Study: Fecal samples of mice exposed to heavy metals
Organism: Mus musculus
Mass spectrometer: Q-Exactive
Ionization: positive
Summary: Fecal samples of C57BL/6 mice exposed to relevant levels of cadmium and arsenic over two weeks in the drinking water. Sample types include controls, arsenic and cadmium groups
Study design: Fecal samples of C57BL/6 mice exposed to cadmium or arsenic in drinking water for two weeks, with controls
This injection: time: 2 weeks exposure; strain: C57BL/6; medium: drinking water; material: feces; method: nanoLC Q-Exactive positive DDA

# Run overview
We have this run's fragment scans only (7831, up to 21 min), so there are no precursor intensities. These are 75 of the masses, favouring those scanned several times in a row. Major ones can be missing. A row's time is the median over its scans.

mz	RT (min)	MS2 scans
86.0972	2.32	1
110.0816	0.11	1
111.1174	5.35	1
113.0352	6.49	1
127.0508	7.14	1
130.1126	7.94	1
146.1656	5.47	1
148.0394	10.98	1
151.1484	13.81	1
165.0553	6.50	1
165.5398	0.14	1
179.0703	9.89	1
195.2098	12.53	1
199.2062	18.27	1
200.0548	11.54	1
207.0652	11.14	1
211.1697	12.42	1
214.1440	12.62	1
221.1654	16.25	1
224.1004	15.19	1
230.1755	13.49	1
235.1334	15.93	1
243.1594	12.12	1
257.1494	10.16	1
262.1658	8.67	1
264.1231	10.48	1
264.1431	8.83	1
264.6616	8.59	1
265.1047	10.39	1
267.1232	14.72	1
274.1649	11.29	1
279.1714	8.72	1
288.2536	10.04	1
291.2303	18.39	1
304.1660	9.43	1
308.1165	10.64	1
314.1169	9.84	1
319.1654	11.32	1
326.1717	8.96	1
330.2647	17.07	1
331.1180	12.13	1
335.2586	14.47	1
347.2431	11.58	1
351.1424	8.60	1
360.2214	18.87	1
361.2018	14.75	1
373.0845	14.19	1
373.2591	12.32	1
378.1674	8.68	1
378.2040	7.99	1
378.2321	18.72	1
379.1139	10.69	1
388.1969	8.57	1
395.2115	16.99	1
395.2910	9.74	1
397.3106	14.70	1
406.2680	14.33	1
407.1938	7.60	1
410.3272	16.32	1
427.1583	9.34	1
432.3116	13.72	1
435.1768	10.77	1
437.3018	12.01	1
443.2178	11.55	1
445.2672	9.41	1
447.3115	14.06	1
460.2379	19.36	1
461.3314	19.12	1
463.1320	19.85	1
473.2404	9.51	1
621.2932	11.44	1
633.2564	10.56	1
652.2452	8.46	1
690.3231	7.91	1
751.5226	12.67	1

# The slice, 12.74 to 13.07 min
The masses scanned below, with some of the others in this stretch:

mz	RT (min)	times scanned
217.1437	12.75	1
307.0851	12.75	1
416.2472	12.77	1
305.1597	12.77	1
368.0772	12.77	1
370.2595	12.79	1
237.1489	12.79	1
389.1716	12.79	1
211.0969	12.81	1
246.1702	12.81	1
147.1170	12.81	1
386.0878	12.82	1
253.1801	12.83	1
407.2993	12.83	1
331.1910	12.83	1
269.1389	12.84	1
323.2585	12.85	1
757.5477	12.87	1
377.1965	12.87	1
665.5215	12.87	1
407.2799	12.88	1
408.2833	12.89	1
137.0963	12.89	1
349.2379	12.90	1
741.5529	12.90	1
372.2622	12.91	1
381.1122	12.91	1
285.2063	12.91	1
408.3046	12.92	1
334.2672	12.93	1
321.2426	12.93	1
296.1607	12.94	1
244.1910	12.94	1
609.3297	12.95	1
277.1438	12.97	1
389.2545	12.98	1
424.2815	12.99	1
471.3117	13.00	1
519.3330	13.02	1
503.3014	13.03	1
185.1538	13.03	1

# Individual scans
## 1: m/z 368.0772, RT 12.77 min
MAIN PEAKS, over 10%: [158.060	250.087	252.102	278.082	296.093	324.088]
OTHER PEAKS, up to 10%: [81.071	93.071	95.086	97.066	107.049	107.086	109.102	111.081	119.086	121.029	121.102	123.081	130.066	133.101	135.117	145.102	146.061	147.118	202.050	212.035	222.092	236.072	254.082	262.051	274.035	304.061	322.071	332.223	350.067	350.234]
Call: Composition C19H14NO7+; not identified further.
Fragment ions:
121.029: C7H5O2+
130.066: C9H8N+
158.060: C10H8NO+
202.050: C11H8NO3+
222.092: C15H12NO+
250.087: C16H12NO2+
252.102: C16H14NO2+
254.082: C15H12NO3+
274.035: C13H8NO6+ loss of C6H6O
278.082: C17H12NO3+ loss of C2H2O4
296.093: C17H14NO4+ loss of C2O3
304.061: C18H10NO4+ loss of CH2O2 + H2O
324.088: C18H14NO5+ loss of CO2
350.067: C19H12NO6+ loss of H2O

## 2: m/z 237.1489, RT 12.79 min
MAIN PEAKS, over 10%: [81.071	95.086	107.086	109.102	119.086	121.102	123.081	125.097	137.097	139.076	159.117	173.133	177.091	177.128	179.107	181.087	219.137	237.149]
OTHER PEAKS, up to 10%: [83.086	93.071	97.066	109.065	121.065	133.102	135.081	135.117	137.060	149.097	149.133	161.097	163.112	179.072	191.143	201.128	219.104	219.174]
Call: Level 3: related to the [M+H]+ ion of Eremofortin B, C=C(C)C1CC2(C)C(=CC1=O)C1OC1C(O)C2C, with -C (-12.0000 Da). Formula C14H20O3, [M+H]+. The formula is firmer than the structure.
Fragment ions:
81.071: C6H9+
83.086: C6H11+
93.071: C7H9+
95.086: C7H11+
97.066: C6H9O+
107.086: C8H11+
109.065: C7H9O+
109.102: C8H13+
119.086: C9H11+
121.065: C8H9O+
121.102: C9H13+
123.081: C8H11O+
125.097: C8H13O+
133.102: C10H13+
135.081: C9H11O+
135.117: C10H15+
137.060: C8H9O2+
137.097: C9H13O+
139.076: C8H11O2+ loss of C6H10O
149.097: C10H13O+ loss of C4H8O2
149.133: C11H17+ loss of C3H4O3
159.117: C12H15+ loss of C2H6O3
161.097: C11H13O+ loss of C3H8O2
163.112: C11H15O+ loss of C3H6O2
173.133: C13H17+ loss of CH2O2 + H2O
177.091: C11H13O2+ loss of C3H8O
177.128: C12H17O+ loss of C2H4O2
179.107: C11H15O2+ loss of C3H6O
181.087: C10H13O3+ loss of C4H8
191.143: C13H19O+ loss of CH2O2
201.128: C14H17O+ loss of 2 H2O
237.149: C14H21O3+ (precursor)

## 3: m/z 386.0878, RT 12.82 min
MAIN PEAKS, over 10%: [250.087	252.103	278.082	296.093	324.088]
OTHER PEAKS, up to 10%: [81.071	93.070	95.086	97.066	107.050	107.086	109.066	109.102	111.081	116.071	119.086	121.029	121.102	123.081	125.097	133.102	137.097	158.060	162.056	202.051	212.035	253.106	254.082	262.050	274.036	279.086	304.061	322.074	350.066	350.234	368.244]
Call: Composition C19H16NO8+; not identified further.
Fragment ions:
81.071: C6H9+
97.066: C6H9O+
121.029: C7H5O2+
158.060: C10H8NO+
162.056: C9H8NO2+
202.051: C11H8NO3+
250.087: C16H12NO2+
252.103: C16H14NO2+
254.082: C15H12NO3+
274.036: C13H8NO6+
278.082: C17H12NO3+
296.093: C17H14NO4+ loss of C2H2O4
304.061: C18H10NO4+
322.074: C18H12NO5+ loss of CH2O2 + H2O
324.088: C18H14NO5+ loss of CH2O3
350.066: C19H12NO6+ loss of 2 H2O

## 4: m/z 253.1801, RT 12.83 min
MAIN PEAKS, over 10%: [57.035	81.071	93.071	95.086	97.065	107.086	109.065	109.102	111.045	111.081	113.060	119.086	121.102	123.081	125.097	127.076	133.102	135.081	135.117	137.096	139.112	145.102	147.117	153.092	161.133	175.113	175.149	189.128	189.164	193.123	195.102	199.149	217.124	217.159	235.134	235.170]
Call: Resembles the [M+H-H2O]+ spectrum of 5-hydroxyculmorin (CC1(C)C(O)CCC2(C)C3C(O)CC2(C)C(O)C31, m/z 237.1849); the precursor differs by +O. That gives C15H25O3+. Treat the relationship as a lead only.
Fragment ions:
81.071: C6H9+
93.071: C7H9+
95.086: C7H11+
97.065: C6H9O+
107.086: C8H11+
109.065: C7H9O+
109.102: C8H13+
111.045: C6H7O2+
111.081: C7H11O+
113.060: C6H9O2+
119.086: C9H11+
121.102: C9H13+
123.081: C8H11O+
125.097: C8H13O+
127.076: C7H11O2+
133.102: C10H13+
135.081: C9H11O+
135.117: C10H15+
137.096: C9H13O+
139.112: C9H15O+
147.117: C11H15+
153.092: C9H13O2+
161.133: C12H17+ loss of C3H8O3
175.113: C12H15O+
175.149: C13H19+ loss of C2H6O3
189.128: C13H17O+
217.159: C15H21O+ loss of 2 H2O
235.170: C15H23O2+ loss of H2O

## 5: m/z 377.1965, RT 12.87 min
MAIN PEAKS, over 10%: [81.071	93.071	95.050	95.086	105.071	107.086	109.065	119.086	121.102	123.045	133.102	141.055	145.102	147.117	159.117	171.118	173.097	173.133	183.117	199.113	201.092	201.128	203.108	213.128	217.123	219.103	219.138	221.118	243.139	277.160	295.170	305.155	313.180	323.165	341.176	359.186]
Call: Composition C21H29O6+; not identified further.
Fragment ions:
81.071: C6H9+
93.071: C7H9+
95.050: C6H7O+
95.086: C7H11+
105.071: C8H9+
107.086: C8H11+
109.065: C7H9O+
119.086: C9H11+
121.102: C9H13+
123.045: C7H7O2+
133.102: C10H13+
141.055: C7H9O3+
145.102: C11H13+
147.117: C11H15+
159.117: C12H15+
171.118: C13H15+
173.097: C12H13O+
173.133: C13H17+
183.117: C14H15+
199.113: C14H15O+
201.092: C13H13O2+
201.128: C14H17O+
203.108: C13H15O2+
213.128: C15H17O+
217.123: C14H17O2+
219.103: C13H15O3+
219.138: C14H19O2+
221.118: C13H17O3+
243.139: C16H19O2+
277.160: C20H21O+
295.170: C20H23O2+
305.155: C21H21O2+
313.180: C20H25O3+ loss of CH2O2 + H2O
323.165: C21H23O3+ loss of 3 H2O
341.176: C21H25O4+ loss of 2 H2O
359.186: C21H27O5+ loss of H2O

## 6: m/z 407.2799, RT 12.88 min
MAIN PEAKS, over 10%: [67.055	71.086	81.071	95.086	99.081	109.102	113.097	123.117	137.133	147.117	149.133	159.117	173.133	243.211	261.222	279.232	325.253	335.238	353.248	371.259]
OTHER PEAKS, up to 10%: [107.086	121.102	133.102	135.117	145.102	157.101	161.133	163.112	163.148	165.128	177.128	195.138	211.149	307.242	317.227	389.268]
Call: C24H39O5+; most likely C24H38O5 as [M+H]+. No structure assigned. Class: Steroids and steroid derivatives.
Fragment ions:
67.055: C5H7+
71.086: C5H11+
81.071: C6H9+
95.086: C7H11+
99.081: C6H11O+
107.086: C8H11+
109.102: C8H13+
113.097: C7H13O+
121.102: C9H13+
123.117: C9H15+
133.102: C10H13+
135.117: C10H15+
137.133: C10H17+
145.102: C11H13+
147.117: C11H15+
149.133: C11H17+
157.101: C12H13+
159.117: C12H15+
161.133: C12H17+
163.112: C11H15O+
163.148: C12H19+
165.128: C11H17O+
173.133: C13H17+
177.128: C12H17O+
195.138: C12H19O2+
211.149: C16H19+
243.211: C18H27+
261.222: C18H29O+
279.232: C18H31O2+
307.242: C23H31+
317.227: C24H29+
325.253: C23H33O+
335.238: C24H31O+
353.248: C24H33O2+ loss of 3 H2O
371.259: C24H35O3+ loss of 2 H2O

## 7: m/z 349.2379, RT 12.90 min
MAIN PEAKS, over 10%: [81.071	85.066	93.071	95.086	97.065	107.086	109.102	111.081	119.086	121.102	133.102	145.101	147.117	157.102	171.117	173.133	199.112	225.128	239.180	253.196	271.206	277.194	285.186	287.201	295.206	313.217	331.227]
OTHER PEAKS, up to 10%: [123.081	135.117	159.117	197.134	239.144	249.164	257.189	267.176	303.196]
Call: Composition C21H33O4+; not identified further.
Fragment ions:
81.071: C6H9+
85.066: C5H9O+
93.071: C7H9+
95.086: C7H11+
97.065: C6H9O+
107.086: C8H11+
109.102: C8H13+
111.081: C7H11O+
119.086: C9H11+
121.102: C9H13+
123.081: C8H11O+
133.102: C10H13+
135.117: C10H15+
145.101: C11H13+
147.117: C11H15+
157.102: C12H13+
159.117: C12H15+
171.117: C13H15+
173.133: C13H17+
239.180: C18H23+
249.164: C19H21+
253.196: C19H25+
267.176: C19H23O+
271.206: C19H27O+ loss of C2H6O3
285.186: C19H25O2+
287.201: C19H27O2+ loss of C2H6O2
295.206: C21H27O+ loss of 3 H2O
303.196: C19H27O3+ loss of C2H6O
313.217: C21H29O2+ loss of 2 H2O
331.227: C21H31O3+ loss of H2O

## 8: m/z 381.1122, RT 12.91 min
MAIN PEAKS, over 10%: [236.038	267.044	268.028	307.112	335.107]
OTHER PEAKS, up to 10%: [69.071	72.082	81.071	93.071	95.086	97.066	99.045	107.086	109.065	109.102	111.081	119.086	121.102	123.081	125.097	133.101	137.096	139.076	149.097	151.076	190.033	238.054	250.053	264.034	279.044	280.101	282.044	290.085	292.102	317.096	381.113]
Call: C17H21N2O6S+; most likely C17H20N2O6S as [M+H]+. No structure assigned. Class: Carboxylic acids and derivatives.
Fragment ions:
69.071: C5H9+
72.082: C4H10N+
123.081: C8H11O+
190.033: C10H8NOS+
236.038: C11H10NO3S+
267.044: C11H11N2O4S+
268.028: C11H10NO5S+
279.044: C12H11N2O4S+
290.085: C15H16NO3S+ loss of C2H5NO3
307.112: C15H19N2O3S+ loss of C2H2O3
317.096: C16H17N2O3S+ loss of CH2O2 + H2O
335.107: C16H19N2O4S+ loss of CH2O2
381.113: C17H21N2O6S+ (precursor)

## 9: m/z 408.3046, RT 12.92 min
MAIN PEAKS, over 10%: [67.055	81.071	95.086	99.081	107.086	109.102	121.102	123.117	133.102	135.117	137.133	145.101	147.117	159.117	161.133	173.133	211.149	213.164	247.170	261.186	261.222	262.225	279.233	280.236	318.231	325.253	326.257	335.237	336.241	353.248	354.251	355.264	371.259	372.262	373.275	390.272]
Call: Fragments with one fitting formula: 173.133 C13H17+, 161.133 C12H17+, 159.117 C12H15+, 147.117 C11H15+, 145.101 C11H13+, 137.133 C10H17+, 135.117 C10H15+, 133.102 C10H13+, 123.117 C9H15+, 121.102 C9H13+, 109.102 C8H13+, 107.086 C8H11+, 99.081 C6H11O+, 95.086 C7H11+, 81.071 C6H9+, 67.055 C5H7+.

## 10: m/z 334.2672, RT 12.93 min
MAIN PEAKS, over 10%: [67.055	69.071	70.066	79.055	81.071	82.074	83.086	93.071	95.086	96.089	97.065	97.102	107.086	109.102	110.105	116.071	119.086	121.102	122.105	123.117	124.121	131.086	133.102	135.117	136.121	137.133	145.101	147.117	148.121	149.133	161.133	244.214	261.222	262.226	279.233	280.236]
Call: Neutral losses: 3 H2O to 280.236. Fragments with one fitting formula: 133.102 C10H13+, 131.086 C10H11+, 123.117 C9H15+, 121.102 C9H13+, 119.086 C9H11+, 116.071 C5H10NO2+, 109.102 C8H13+, 107.086 C8H11+, 97.102 C7H13+, 97.065 C6H9O+, 95.086 C7H11+, 93.071 C7H9+, 83.086 C6H11+, 81.071 C6H9+, 79.055 C6H7+, 70.066 C4H8N+, 69.071 C5H9+, 67.055 C5H7+.

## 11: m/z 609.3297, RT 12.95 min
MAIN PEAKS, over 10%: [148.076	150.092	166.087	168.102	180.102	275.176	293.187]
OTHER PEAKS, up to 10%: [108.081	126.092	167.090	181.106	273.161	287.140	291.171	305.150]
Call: Composition C33H45N4O7+; not identified further. Class: Tetrapyrroles and derivatives.
Fragment ions:
108.081: C7H10N+
148.076: C9H10NO+
150.092: C9H12NO+
166.087: C9H12NO2+
168.102: C9H14NO2+
180.102: C10H14NO2+
273.161: C16H21N2O2+
275.176: C16H23N2O2+
291.171: C16H23N2O3+
293.187: C16H25N2O3+

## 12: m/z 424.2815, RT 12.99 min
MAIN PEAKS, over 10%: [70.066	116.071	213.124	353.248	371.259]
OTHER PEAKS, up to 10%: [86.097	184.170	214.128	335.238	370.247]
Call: C22H38N3O5+; most likely C22H37N3O5 as [M+H]+. No structure assigned. Class: Polypeptides.
Fragment ions:
70.066: C4H8N+
86.097: C5H12N+
116.071: C5H10NO2+
213.124: C10H17N2O3+
353.248: C22H31N3O+•
371.259: C22H33N3O2+•

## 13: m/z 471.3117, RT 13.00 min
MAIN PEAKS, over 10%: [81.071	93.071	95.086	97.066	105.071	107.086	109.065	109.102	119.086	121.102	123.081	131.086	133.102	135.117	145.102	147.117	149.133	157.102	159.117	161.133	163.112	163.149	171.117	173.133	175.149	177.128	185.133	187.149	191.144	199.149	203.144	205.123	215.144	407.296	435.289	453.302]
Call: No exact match. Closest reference: a known compound, CC1(C(=O)O)CCC2(C)CCC3(C)C(=C2C1)CC(=O)C1C2(C)CCC(=O)C(C)(C)C2CCC13C ([M+H]+ 469.3312), shifted by +1.9793 (+O -CH2). Ion C29H43O5+, neutral C29H42O5. Treat the relationship as a lead only.
Fragment ions:
81.071: C6H9+
93.071: C7H9+
95.086: C7H11+
97.066: C6H9O+
105.071: C8H9+
107.086: C8H11+
109.065: C7H9O+
109.102: C8H13+
119.086: C9H11+
121.102: C9H13+
123.081: C8H11O+
131.086: C10H11+
133.102: C10H13+
135.117: C10H15+
145.102: C11H13+
147.117: C11H15+
149.133: C11H17+
157.102: C12H13+
159.117: C12H15+
161.133: C12H17+
163.112: C11H15O+
163.149: C12H19+
171.117: C13H15+
173.133: C13H17+
175.149: C13H19+
177.128: C12H17O+
187.149: C14H19+
191.144: C13H19O+
199.149: C15H19+
215.144: C15H19O+
453.302: C29H41O4+ loss of H2O

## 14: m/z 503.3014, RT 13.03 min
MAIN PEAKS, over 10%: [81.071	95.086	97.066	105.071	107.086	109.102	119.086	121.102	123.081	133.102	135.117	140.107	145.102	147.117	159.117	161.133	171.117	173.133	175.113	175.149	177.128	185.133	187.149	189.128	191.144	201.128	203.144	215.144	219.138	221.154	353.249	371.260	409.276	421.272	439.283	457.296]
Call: Composition C29H43O7+; not identified further.
Fragment ions:
81.071: C6H9+
95.086: C7H11+
97.066: C6H9O+
105.071: C8H9+
107.086: C8H11+
109.102: C8H13+
119.086: C9H11+
121.102: C9H13+
123.081: C8H11O+
133.102: C10H13+
135.117: C10H15+
145.102: C11H13+
147.117: C11H15+
159.117: C12H15+
161.133: C12H17+
171.117: C13H15+
173.133: C13H17+
175.113: C12H15O+
175.149: C13H19+
177.128: C12H17O+
185.133: C14H17+
187.149: C14H19+
189.128: C13H17O+
191.144: C13H19O+
201.128: C14H17O+
203.144: C14H19O+
215.144: C15H19O+
219.138: C14H19O2+
221.154: C14H21O2+
353.249: C24H33O2+
371.260: C24H35O3+
409.276: C27H37O3+ loss of C2H6O4
457.296: C28H41O5+ loss of CH2O2

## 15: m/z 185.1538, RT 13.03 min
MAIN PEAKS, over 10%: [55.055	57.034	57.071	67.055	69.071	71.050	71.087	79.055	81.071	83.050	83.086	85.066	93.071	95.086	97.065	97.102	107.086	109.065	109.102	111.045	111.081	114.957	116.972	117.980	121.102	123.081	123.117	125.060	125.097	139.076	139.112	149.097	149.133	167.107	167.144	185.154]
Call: Level 3: related to the [M+H]+ ion of 5-Dodecanolide, CCCCCCCC1CCCC(=O)O1, with -CH2 (-14.0157 Da). Formula C11H20O2, [M+H]+. Most simply one CH2 fewer (demethylated form or lower homolog), position undetermined. Treat the relationship as a lead only.
Fragment ions:
55.055: C4H7+
57.071: C4H9+
67.055: C5H7+
69.071: C5H9+
71.050: C4H7O+
71.087: C5H11+
79.055: C6H7+
81.071: C6H9+
83.050: C5H7O+
83.086: C6H11+
85.066: C5H9O+
93.071: C7H9+
95.086: C7H11+ loss of C4H10O2
97.065: C6H9O+ loss of C5H12O
97.102: C7H13+ loss of C4H8O2
107.086: C8H11+
109.102: C8H13+ loss of C3H8O2
111.081: C7H11O+ loss of C4H10O
121.102: C9H13+
123.081: C8H11O+
123.117: C9H15+ loss of C2H6O2
125.097: C8H13O+ loss of C3H8O
139.112: C9H15O+ loss of C2H6O
149.133: C11H17+ loss of 2 H2O
167.144: C11H19O+ loss of H2O
185.154: C11H21O2+ (precursor)

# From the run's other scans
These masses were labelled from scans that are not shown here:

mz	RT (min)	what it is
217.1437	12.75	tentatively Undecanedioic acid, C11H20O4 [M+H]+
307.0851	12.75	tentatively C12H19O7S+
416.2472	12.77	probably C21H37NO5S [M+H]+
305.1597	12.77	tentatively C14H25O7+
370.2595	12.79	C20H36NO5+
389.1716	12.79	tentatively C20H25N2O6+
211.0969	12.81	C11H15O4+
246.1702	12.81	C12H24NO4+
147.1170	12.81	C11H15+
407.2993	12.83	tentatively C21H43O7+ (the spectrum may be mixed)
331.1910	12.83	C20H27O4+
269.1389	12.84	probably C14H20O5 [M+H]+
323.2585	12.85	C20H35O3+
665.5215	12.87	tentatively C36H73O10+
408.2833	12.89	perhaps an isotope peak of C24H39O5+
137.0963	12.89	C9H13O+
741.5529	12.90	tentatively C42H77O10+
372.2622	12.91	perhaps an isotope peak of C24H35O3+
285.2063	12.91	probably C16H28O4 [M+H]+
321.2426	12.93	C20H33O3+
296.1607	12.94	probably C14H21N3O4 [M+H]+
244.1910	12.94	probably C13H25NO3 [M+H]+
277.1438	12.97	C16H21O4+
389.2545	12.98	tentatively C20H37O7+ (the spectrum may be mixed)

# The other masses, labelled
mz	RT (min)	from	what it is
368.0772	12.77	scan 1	C19H14NO7+
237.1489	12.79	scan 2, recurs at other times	probably C14H20O3 [M+H]+ (perhaps background, or a peak's tail)
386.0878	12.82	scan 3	C19H16NO8+
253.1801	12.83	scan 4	C15H25O3+
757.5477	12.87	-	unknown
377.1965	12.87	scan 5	C21H29O6+
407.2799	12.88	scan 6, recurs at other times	probably C24H38O5 [M+H]+ (perhaps background, or a peak's tail)
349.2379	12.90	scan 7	C21H33O4+
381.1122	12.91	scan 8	probably C17H20N2O6S [M+H]+
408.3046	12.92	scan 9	unknown
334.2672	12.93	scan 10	unknown
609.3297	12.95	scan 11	C33H45N4O7+
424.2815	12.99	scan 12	probably C22H37N3O5 [M+H]+
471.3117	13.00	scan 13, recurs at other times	probably C29H42O5 [M+H]+ (perhaps background, or a peak's tail)
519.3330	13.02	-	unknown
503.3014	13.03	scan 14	C29H43O7+
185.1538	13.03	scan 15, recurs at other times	probably C11H20O2 [M+H]+ (perhaps background, or a peak's tail)